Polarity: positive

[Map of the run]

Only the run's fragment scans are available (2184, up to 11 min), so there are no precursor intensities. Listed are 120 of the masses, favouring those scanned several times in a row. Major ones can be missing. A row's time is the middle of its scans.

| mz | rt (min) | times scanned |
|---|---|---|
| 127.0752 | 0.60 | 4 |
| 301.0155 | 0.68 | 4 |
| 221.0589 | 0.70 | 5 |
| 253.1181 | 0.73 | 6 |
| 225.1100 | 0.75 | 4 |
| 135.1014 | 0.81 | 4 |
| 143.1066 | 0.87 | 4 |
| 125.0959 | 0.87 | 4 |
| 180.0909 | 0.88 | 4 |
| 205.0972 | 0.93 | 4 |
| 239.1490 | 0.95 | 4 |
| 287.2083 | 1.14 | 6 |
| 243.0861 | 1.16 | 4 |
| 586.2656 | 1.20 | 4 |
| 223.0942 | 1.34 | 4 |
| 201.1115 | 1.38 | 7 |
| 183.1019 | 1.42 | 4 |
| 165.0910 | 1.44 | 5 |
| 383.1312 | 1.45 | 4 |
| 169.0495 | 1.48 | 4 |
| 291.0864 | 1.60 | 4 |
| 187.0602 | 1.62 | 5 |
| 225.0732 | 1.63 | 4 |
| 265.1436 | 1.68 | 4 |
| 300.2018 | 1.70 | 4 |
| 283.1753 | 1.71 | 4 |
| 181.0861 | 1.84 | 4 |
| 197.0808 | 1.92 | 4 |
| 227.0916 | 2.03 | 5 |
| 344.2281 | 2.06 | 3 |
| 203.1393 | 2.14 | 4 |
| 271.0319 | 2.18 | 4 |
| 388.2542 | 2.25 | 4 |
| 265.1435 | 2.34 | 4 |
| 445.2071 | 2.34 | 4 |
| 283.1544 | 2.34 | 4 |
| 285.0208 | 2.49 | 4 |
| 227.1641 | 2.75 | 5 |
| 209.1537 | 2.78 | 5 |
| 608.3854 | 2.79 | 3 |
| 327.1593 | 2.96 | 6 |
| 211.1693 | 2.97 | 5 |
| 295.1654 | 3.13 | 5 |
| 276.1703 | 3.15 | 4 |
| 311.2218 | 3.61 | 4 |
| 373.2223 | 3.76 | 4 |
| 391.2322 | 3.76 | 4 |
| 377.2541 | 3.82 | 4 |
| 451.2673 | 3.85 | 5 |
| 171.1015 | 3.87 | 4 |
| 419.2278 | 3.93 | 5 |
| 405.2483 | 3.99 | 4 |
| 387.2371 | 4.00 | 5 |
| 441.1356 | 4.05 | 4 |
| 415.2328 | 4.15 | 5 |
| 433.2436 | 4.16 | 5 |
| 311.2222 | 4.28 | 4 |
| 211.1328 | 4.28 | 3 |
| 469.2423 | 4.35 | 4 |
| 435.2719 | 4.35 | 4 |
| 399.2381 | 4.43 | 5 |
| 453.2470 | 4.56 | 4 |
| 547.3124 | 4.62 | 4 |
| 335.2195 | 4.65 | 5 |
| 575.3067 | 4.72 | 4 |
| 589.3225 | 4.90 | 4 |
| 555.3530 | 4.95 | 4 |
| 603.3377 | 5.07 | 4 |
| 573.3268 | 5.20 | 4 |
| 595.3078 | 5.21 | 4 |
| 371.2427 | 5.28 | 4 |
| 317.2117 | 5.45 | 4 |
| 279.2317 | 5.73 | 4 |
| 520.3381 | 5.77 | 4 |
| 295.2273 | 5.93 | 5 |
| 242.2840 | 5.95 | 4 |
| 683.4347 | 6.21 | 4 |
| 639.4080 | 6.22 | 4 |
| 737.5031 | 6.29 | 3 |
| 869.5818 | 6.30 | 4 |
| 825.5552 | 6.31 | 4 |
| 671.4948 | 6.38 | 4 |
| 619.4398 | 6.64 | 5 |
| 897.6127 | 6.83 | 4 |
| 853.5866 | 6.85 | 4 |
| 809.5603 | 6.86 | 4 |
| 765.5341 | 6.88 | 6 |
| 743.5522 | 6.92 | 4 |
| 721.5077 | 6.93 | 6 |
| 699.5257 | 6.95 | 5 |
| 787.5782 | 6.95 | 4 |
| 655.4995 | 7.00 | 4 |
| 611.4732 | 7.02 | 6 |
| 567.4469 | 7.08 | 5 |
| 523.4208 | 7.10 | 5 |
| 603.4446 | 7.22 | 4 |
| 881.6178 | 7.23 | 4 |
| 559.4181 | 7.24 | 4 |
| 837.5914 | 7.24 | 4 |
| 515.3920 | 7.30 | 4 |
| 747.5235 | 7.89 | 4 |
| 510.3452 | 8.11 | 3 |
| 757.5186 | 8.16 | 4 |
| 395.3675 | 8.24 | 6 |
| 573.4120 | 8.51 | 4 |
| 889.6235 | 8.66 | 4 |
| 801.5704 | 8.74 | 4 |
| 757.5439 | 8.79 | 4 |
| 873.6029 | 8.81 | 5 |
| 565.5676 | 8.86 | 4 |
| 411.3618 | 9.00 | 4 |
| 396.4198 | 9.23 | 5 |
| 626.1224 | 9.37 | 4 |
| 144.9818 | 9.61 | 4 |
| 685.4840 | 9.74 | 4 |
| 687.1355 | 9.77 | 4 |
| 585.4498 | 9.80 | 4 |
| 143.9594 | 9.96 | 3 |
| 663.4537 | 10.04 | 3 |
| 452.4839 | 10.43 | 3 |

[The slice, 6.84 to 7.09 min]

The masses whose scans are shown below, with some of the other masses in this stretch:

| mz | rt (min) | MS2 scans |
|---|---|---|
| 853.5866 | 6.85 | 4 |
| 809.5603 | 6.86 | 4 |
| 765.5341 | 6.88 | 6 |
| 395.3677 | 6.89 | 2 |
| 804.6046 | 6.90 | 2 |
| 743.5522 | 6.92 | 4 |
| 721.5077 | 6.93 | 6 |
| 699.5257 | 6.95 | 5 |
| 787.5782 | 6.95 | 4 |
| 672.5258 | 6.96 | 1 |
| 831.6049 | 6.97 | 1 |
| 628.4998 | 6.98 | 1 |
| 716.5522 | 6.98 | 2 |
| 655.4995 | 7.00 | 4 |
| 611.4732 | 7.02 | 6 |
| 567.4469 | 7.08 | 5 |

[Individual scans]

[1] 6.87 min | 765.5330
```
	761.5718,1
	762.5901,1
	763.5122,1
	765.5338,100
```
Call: Tentative composition C38H78NaO13+. This ion alone may not settle the call.

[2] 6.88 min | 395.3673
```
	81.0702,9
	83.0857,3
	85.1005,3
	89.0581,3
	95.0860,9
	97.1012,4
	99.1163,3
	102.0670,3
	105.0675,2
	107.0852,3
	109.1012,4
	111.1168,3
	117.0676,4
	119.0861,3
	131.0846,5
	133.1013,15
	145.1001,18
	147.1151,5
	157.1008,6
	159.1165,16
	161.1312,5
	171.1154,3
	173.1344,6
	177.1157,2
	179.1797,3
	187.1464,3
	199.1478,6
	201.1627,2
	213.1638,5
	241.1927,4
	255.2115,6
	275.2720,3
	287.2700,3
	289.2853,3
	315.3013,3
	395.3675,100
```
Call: Tentative composition C29H47+. Estimated probability 0.88.
Candidates, with the chance of each:
  Ikshusterol, CCC(CCC(C)C1CCC2C3C(O)C=C4CC(O)CCC4(C)C3CCC12C)C(C)C as [M+H-2H2O]+ 0.19
  Stigmast-4-ene-3,6-diol, CCC(CCC(C)C1CCC2C3CC(O)C4=CC(O)CCC4(C)C3CCC12C)C(C)C as [M+H-2H2O]+ 0.04
  CCC(CCC(C)C1CCC2C3C=CC4=CC=CCC4(C)C3CCC12C)C(C)C as [M+H]+ 0.04
  other 0.73
Peak assignments:
  81.0702 C6H9+
  83.0857 C6H11+
  85.1005 C6H13+
  95.0860 C7H11+
  97.1012 C7H13+
  99.1163 C7H15+
  107.0852 C8H11+
  109.1012 C8H13+
  111.1168 C8H15+
  119.0861 C9H11+
  131.0846 C10H11+
  133.1013 C10H13+
  145.1001 C11H13+
  157.1008 C12H13+
  159.1165 C12H15+
  179.1797 C13H23+
  199.1478 C15H19+
  201.1627 C15H21+
  213.1638 C16H21+
  275.2720 C20H35+
  395.3675 C29H47+ precursor

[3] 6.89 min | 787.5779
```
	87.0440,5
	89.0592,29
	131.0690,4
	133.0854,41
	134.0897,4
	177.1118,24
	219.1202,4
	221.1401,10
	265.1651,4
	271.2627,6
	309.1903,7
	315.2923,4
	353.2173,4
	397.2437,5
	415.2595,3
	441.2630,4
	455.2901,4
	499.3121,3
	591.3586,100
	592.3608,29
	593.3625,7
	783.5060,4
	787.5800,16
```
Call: Likely formula C40H82O14 ([M+H]+, ion C40H83O14+). This scan alone may not settle the call. Estimated probability 0.75.
Candidates for C40H82O14 [M+H]+, with the chance of each:
  CCCCCCCCCCCCCCOCCOCCOCCOCCOCCOCCOCCOCCOCCOCCOCCOCCOCCO 0.25
  other 0.75
Peak assignments:
  87.0440 C4H7O2+
  89.0592 C4H9O2+
  133.0854 C6H13O3+
  177.1118 C8H17O4+
  265.1651 C12H25O6+
  271.2627 C17H35O2+
  309.1903 C14H29O7+
  353.2173 C16H33O8+
  397.2437 C18H37O9+
  591.3586 C26H55O14+
  787.5800 C40H83O14+ precursor

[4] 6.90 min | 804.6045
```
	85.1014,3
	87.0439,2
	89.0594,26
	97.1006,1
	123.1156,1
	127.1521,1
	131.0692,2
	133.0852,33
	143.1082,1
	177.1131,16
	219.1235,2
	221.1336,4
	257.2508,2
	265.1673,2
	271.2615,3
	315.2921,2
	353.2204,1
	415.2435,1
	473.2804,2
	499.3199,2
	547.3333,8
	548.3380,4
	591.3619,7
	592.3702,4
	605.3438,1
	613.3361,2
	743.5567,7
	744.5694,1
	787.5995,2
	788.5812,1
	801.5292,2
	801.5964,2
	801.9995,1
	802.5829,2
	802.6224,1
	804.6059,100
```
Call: Comes out with scan 3, and together they fit one molecule, C40H82O14, as [M+H]+ there and [M+NH4]+ here. The ion is then C40H86NO14+.
Candidates for C40H82O14 [M+NH4]+, with the chance of each:
  CCCCCCCCCCCCCCOCCOCCOCCOCCOCCOCCOCCOCCOCCOCCOCCOCCOCCO 0.29
  other 0.71
Peak assignments:
  85.1014 C6H13+
  87.0439 C4H7O2+
  89.0594 C4H9O2+
  97.1006 C7H13+
  131.0692 C6H11O3+
  133.0852 C6H13O3+
  547.3333 C24H51O13+
  804.6059 C40H86NO14+ precursor

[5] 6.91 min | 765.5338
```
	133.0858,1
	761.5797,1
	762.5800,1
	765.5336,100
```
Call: Tentative composition C38H78NaO13+. This ion alone may not settle the call.

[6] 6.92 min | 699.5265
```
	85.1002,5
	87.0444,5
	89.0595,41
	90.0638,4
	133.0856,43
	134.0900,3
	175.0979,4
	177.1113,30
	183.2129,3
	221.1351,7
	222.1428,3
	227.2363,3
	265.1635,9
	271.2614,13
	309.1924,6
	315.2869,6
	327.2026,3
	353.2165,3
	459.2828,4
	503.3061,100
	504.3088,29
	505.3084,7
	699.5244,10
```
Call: Likely formula C36H74O12 ([M+H]+, ion C36H75O12+). Estimated probability 0.85.
Candidates for C36H74O12 [M+H]+, with the chance of each:
  CCCCCCCCCCCCCCOCCOCCOCCOCCOCCOCCOCCOCCOCCOCCOCCO 0.33
  other 0.67
Peak assignments:
  85.1002 C6H13+
  87.0444 C4H7O2+
  89.0595 C4H9O2+
  133.0856 C6H13O3+
  177.1113 C8H17O4+
  265.1635 C12H25O6+
  503.3061 C22H47O12+
  699.5244 C36H75O12+ precursor

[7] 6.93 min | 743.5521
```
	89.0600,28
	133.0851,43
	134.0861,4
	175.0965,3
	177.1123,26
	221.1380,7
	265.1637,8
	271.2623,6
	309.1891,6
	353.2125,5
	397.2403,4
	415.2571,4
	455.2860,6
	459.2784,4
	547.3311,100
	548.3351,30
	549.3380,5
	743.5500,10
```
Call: Likely formula C38H78O13 ([M+H]+, ion C38H79O13+). Estimated probability 0.81.
Peak assignments:
  89.0600 C4H9O2+
  133.0851 C6H13O3+
  177.1123 C8H17O4+
  221.1380 C10H21O5+
  265.1637 C12H25O6+
  271.2623 C17H35O2+
  459.2784 C20H43O11+
  547.3311 C24H51O13+
  743.5500 C38H79O13+ precursor

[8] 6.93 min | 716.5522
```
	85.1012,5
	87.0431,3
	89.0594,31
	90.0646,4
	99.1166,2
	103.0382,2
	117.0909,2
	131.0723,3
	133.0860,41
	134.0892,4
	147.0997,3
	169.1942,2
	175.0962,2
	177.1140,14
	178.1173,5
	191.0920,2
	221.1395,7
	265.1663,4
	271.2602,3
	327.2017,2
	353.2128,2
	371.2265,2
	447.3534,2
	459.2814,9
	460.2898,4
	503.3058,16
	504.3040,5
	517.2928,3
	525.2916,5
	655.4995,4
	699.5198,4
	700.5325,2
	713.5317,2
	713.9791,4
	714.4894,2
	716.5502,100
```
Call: Comes out with scan 6, and the two masses fit one molecule, C36H74O12, as [M+H]+ there and [M+NH4]+ here. That would make the ion C36H78NO12+.
Peak assignments:
  85.1012 C6H13+
  87.0431 C4H7O2+
  89.0594 C4H9O2+
  103.0382 C4H7O3+
  117.0909 C6H13O2+
  133.0860 C6H13O3+
  169.1942 C12H25+
  175.0962 C8H15O4+
  177.1140 C11H15NO+•
  265.1663 C15H23NO3+•
  503.3058 C22H47O12+
  655.4995 C34H71O11+ (C2H7NO lost)
  716.5502 C36H78NO12+ precursor

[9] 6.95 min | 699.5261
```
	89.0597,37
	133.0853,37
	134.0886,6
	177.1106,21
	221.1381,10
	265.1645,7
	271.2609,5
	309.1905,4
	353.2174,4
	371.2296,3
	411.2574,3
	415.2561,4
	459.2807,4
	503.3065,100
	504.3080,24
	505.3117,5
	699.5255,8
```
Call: Likely formula C36H74O12 ([M+H]+, ion C36H75O12+). Estimated probability 0.86.
Candidates for C36H74O12 [M+H]+, with the chance of each:
  CCCCCCCCCCCCCCOCCOCCOCCOCCOCCOCCOCCOCCOCCOCCOCCO 0.33
  other 0.67
Peak assignments:
  89.0597 C4H9O2+
  133.0853 C6H13O3+
  221.1381 C10H21O5+
  265.1645 C12H25O6+
  353.2174 C16H33O8+
  503.3065 C22H47O12+
  699.5255 C36H75O12+ precursor

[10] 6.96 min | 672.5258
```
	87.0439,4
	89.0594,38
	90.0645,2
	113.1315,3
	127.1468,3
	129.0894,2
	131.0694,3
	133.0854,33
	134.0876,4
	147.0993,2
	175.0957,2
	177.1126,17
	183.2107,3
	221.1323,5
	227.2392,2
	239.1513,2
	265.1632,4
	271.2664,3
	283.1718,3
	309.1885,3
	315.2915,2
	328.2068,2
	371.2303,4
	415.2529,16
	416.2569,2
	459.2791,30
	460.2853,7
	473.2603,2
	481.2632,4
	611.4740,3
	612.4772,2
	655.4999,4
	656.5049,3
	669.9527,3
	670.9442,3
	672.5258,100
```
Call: Likely formula C34H70O11 ([M+NH4]+, ion C34H74NO11+). Estimated probability 0.88.
Candidates for C34H70O11 [M+NH4]+, with the chance of each:
  CCCCCCCCCCCCCCOCCOCCOCCOCCOCCOCCOCCOCCOCCOCCO 0.28
  CCCCCCCCCCCCC(C)OCCOCCOCCOCCOCCOCCOCCOCCOCCOCCO (in silico) 0.05
  other 0.67
Peak assignments:
  87.0439 C4H7O2+
  89.0594 C4H9O2+
  113.1315 C8H17+
  131.0694 C6H11O3+
  133.0854 C6H13O3+
  175.0957 C8H15O4+
  177.1126 C8H17O4+
  183.2107 C13H27+
  221.1323 C17H17+
  265.1632 C12H25O6+
  415.2529 C18H39O10+
  459.2791 C20H43O11+
  655.4999 C34H71O11+ (NH3 lost)
  672.5258 C34H74NO11+ precursor

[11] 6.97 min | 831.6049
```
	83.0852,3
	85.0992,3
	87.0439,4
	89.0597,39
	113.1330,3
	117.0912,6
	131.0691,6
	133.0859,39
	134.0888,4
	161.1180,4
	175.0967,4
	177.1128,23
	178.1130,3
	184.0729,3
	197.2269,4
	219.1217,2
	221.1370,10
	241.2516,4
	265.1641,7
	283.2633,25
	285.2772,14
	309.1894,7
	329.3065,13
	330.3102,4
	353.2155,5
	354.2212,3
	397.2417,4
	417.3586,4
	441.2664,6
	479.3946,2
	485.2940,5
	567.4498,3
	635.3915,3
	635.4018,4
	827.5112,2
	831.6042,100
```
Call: Tentative composition C42H87O15+. Estimated probability 0.56.
Candidates for C42H86O15 [M+H]+, with the chance of each:
  CCCCCCCCCCCCCCOCCOCCOCCOCCOCCOCCOCCOCCOCCOCCOCCOCCOCCOCCO 0.38
  other 0.62
Peak assignments:
  83.0852 C6H11+
  87.0439 C4H7O2+
  89.0597 C4H9O2+
  113.1330 C8H17+
  117.0912 C6H13O2+
  133.0859 C6H13O3+
  161.1180 C8H17O3+
  175.0967 C8H15O4+
  177.1128 C8H17O4+
  197.2269 C14H29+
  219.1217 C10H19O5+
  241.2516 C16H33O+
  265.1641 C12H25O6+
  283.2633 C18H35O2+
  397.2417 C18H37O9+
  479.3946 C26H55O7+
  485.2940 C22H45O11+
  831.6042 C42H87O15+ precursor

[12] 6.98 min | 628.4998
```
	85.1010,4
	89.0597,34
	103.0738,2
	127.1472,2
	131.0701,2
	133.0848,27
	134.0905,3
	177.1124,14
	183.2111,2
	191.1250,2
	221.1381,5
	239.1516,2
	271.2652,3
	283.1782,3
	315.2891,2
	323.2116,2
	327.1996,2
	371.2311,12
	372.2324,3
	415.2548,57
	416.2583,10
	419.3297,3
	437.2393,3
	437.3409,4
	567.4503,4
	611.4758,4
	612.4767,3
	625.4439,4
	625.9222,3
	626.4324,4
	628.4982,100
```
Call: Composition C32H70NO10+; not identified further. This scan alone may not settle the call.

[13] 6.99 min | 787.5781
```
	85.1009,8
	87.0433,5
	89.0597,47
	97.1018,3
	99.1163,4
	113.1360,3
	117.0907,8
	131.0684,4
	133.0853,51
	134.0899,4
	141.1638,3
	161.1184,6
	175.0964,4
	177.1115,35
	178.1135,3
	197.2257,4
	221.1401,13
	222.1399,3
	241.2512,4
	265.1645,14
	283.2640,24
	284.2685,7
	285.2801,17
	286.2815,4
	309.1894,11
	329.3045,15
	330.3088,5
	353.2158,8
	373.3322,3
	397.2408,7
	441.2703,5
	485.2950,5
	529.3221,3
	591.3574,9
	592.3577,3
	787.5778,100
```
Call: Likely formula C40H82O14 ([M+H]+, ion C40H83O14+). Estimated probability 0.81.
Candidates for C40H82O14 [M+H]+, with the chance of each:
  CCCCCCCCCCCCCCOCCOCCOCCOCCOCCOCCOCCOCCOCCOCCOCCOCCOCCO 0.35
  other 0.65
Peak assignments:
  85.1009 C6H13+
  87.0433 C4H7O2+
  89.0597 C4H9O2+
  97.1018 C7H13+
  99.1163 C7H15+
  117.0907 C6H13O2+
  133.0853 C6H13O3+
  141.1638 C10H21+
  175.0964 C8H15O4+
  177.1115 C8H17O4+
  197.2257 C14H29+
  265.1645 C12H25O6+
  329.3045 C20H41O3+
  353.2158 C16H33O8+
  485.2950 C22H45O11+
  529.3221 C24H49O12+
  591.3574 C26H55O14+
  787.5778 C40H83O14+ precursor

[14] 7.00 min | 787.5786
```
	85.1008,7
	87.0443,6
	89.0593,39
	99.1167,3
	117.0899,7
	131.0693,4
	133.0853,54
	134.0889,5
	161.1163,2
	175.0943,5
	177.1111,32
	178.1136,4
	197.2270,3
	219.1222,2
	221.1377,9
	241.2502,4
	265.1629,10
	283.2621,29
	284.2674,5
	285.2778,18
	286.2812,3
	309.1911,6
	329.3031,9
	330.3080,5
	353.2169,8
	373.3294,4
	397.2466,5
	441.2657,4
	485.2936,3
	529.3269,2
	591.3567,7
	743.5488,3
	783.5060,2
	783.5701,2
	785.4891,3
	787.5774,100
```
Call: Likely formula C40H82O14 ([M+H]+, ion C40H83O14+). Estimated probability 0.80.
Candidates for C40H82O14 [M+H]+, with the chance of each:
  CCCCCCCCCCCCCCOCCOCCOCCOCCOCCOCCOCCOCCOCCOCCOCCOCCOCCO 0.35
  other 0.65
Peak assignments:
  85.1008 C6H13+
  87.0443 C4H7O2+
  89.0593 C4H9O2+
  99.1167 C7H15+
  117.0899 C6H13O2+
  131.0693 C6H11O3+
  133.0853 C6H13O3+
  161.1163 C8H17O3+
  177.1111 C8H17O4+
  197.2270 C14H29+
  221.1377 C10H21O5+
  283.2621 C18H35O2+
  285.2778 C18H37O2+
  309.1911 C14H29O7+
  353.2169 C16H33O8+
  485.2936 C22H45O11+
  591.3567 C26H55O14+
  743.5488 C38H79O13+ (C2H4O lost)
  787.5774 C40H83O14+ precursor

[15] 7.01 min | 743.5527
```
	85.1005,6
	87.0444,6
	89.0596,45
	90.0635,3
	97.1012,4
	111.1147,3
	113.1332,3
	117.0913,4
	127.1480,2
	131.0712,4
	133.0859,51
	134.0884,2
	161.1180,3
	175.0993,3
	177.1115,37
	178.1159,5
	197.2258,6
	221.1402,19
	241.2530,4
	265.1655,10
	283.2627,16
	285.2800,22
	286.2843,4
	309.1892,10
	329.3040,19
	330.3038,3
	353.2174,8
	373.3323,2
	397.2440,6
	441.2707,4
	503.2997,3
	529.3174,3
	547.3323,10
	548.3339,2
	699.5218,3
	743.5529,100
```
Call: Likely formula C38H78O13 ([M+H]+, ion C38H79O13+). Estimated probability 0.81.
Candidates for C38H78O13 [M+H]+, with the chance of each:
  CCCCCCCCCCCCCCOCCOCCOCCOCCOCCOCCOCCOCCOCCOCCOCCOCCO 0.46
  other 0.54
Peak assignments:
  85.1005 C6H13+
  87.0444 C4H7O2+
  89.0596 C4H9O2+
  97.1012 C7H13+
  113.1332 C8H17+
  117.0913 C6H13O2+
  127.1480 C9H19+
  133.0859 C6H13O3+
  161.1180 C8H17O3+
  177.1115 C8H17O4+
  197.2258 C14H29+
  241.2530 C16H33O+
  283.2627 C18H35O2+
  329.3040 C20H41O3+
  353.2174 C16H33O8+
  547.3323 C24H51O13+
  743.5529 C38H79O13+ precursor

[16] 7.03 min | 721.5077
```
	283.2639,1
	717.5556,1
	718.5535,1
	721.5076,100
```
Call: Elutes with scan 6, and together they fit one molecule, C36H74O12, as [M+H]+ there and [M+Na]+ here. That would make the ion C36H74NaO12+.

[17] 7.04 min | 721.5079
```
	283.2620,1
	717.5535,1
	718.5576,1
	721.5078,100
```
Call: Elutes with scan 6, and the two masses fit one molecule, C36H74O12, as [M+H]+ there and [M+Na]+ here. That would make the ion C36H74NaO12+.

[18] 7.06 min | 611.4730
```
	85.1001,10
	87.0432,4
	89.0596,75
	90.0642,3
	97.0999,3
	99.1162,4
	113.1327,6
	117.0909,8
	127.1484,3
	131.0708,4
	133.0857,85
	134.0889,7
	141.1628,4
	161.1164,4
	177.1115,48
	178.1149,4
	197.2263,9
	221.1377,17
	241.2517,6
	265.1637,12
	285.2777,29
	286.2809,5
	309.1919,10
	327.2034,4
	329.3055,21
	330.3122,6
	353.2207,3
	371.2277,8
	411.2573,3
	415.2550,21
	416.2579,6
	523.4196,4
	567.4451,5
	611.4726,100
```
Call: [M+H]+ of C32H66O10; probably CCCCCCCCCCCCCCOCCOCCOCCOCCOCCOCCOCCOCCOCCO or a near isomer. Estimated probability 0.72.
Peak assignments:
  85.1001 C6H13+
  87.0432 C4H7O2+
  89.0596 C4H9O2+
  99.1162 C7H15+
  113.1327 C8H17+
  117.0909 C6H13O2+
  131.0708 C6H11O3+
  133.0857 C6H13O3+
  141.1628 C10H21+
  161.1164 C8H17O3+
  177.1115 C8H17O4+
  197.2263 C14H29+
  221.1377 C10H21O5+
  241.2517 C16H33O+
  265.1637 C12H25O6+
  285.2777 C18H37O2+
  329.3055 C20H41O3+
  371.2277 C16H35O9+
  523.4196 C28H59O8+ (C4H8O2 lost)
  567.4451 C30H63O9+ (C2H4O lost)
  611.4726 C32H67O10+ precursor

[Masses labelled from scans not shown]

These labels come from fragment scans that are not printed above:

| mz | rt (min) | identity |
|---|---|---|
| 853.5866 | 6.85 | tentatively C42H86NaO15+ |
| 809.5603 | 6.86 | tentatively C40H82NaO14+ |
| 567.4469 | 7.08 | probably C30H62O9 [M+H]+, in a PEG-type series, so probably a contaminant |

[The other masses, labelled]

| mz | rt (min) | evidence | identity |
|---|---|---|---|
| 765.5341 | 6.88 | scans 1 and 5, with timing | probably [M+Na]+ of the molecule that gives 743.5522 (C38H78O13), in a PEG-type series, so probably a contaminant |
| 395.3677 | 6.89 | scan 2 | tentatively C29H47+ |
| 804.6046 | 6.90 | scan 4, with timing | probably [M+NH4]+ of the molecule that gives 787.5782 (C40H82O14), in a PEG-type series, so probably a contaminant |
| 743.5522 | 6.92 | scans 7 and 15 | probably C38H78O13 [M+H]+, in a PEG-type series, so probably a contaminant |
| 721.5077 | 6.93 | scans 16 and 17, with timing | probably [M+Na]+ of the molecule that gives 699.5257 (C36H74O12), in a PEG-type series, so probably a contaminant |
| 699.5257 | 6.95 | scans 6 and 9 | probably C36H74O12 [M+H]+, in a PEG-type series, so probably a contaminant |
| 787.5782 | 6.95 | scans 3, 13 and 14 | probably C40H82O14 [M+H]+, in a PEG-type series, so probably a contaminant |
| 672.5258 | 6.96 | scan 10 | probably C34H70O11 [M+NH4]+, in a PEG-type series, so probably a contaminant |
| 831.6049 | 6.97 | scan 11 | tentatively C42H87O15+, in a PEG-type series, so probably a contaminant |
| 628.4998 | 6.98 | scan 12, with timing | probably [M+NH4]+ of the molecule that gives 611.4732 (likely CCCCCCCCCCCCCCOCCOCCOCCOCCOCCOCCOCCOCCOCCO or an isomer), usually a lab contaminant |
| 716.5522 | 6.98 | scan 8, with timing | probably [M+NH4]+ of the molecule that gives 699.5257 (C36H74O12), in a PEG-type series, so probably a contaminant |
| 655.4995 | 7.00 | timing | probably [M+H]+ of the molecule that gives 672.5258 (C34H70O11), in a PEG-type series, so probably a contaminant |
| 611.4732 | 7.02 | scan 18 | likely CCCCCCCCCCCCCCOCCOCCOCCOCCOCCOCCOCCOCCOCCO or an isomer, C32H66O10 [M+H]+, usually a lab contaminant |

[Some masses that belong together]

- At 6.92 min, 2 masses probably come from one molecule, C38H78O13, in a PEG-type series, so probably a contaminant: 743.5522 [M+H]+ and 765.5341 [M+Na]+.
- At 6.95 min, 3 masses probably come from one molecule, C36H74O12, in a PEG-type series, so probably a contaminant: 699.5257 [M+H]+, 721.5077 [M+Na]+ and 716.5522 [M+NH4]+.
- At 6.95 min, 2 masses probably come from one molecule, C40H82O14, in a PEG-type series, so probably a contaminant: 787.5782 [M+H]+ and 804.6046 [M+NH4]+.
- At 6.96 min, 2 masses probably come from one molecule, C34H70O11, in a PEG-type series, so probably a contaminant: 672.5258 [M+NH4]+ and 655.4995 [M+H]+.
- At 7.02 min, 2 masses probably come from one molecule, likely CCCCCCCCCCCCCCOCCOCCOCCOCCOCCOCCOCCOCCOCCO or an isomer (C32H66O10), usually a lab contaminant: 611.4732 [M+H]+ and 628.4998 [M+NH4]+.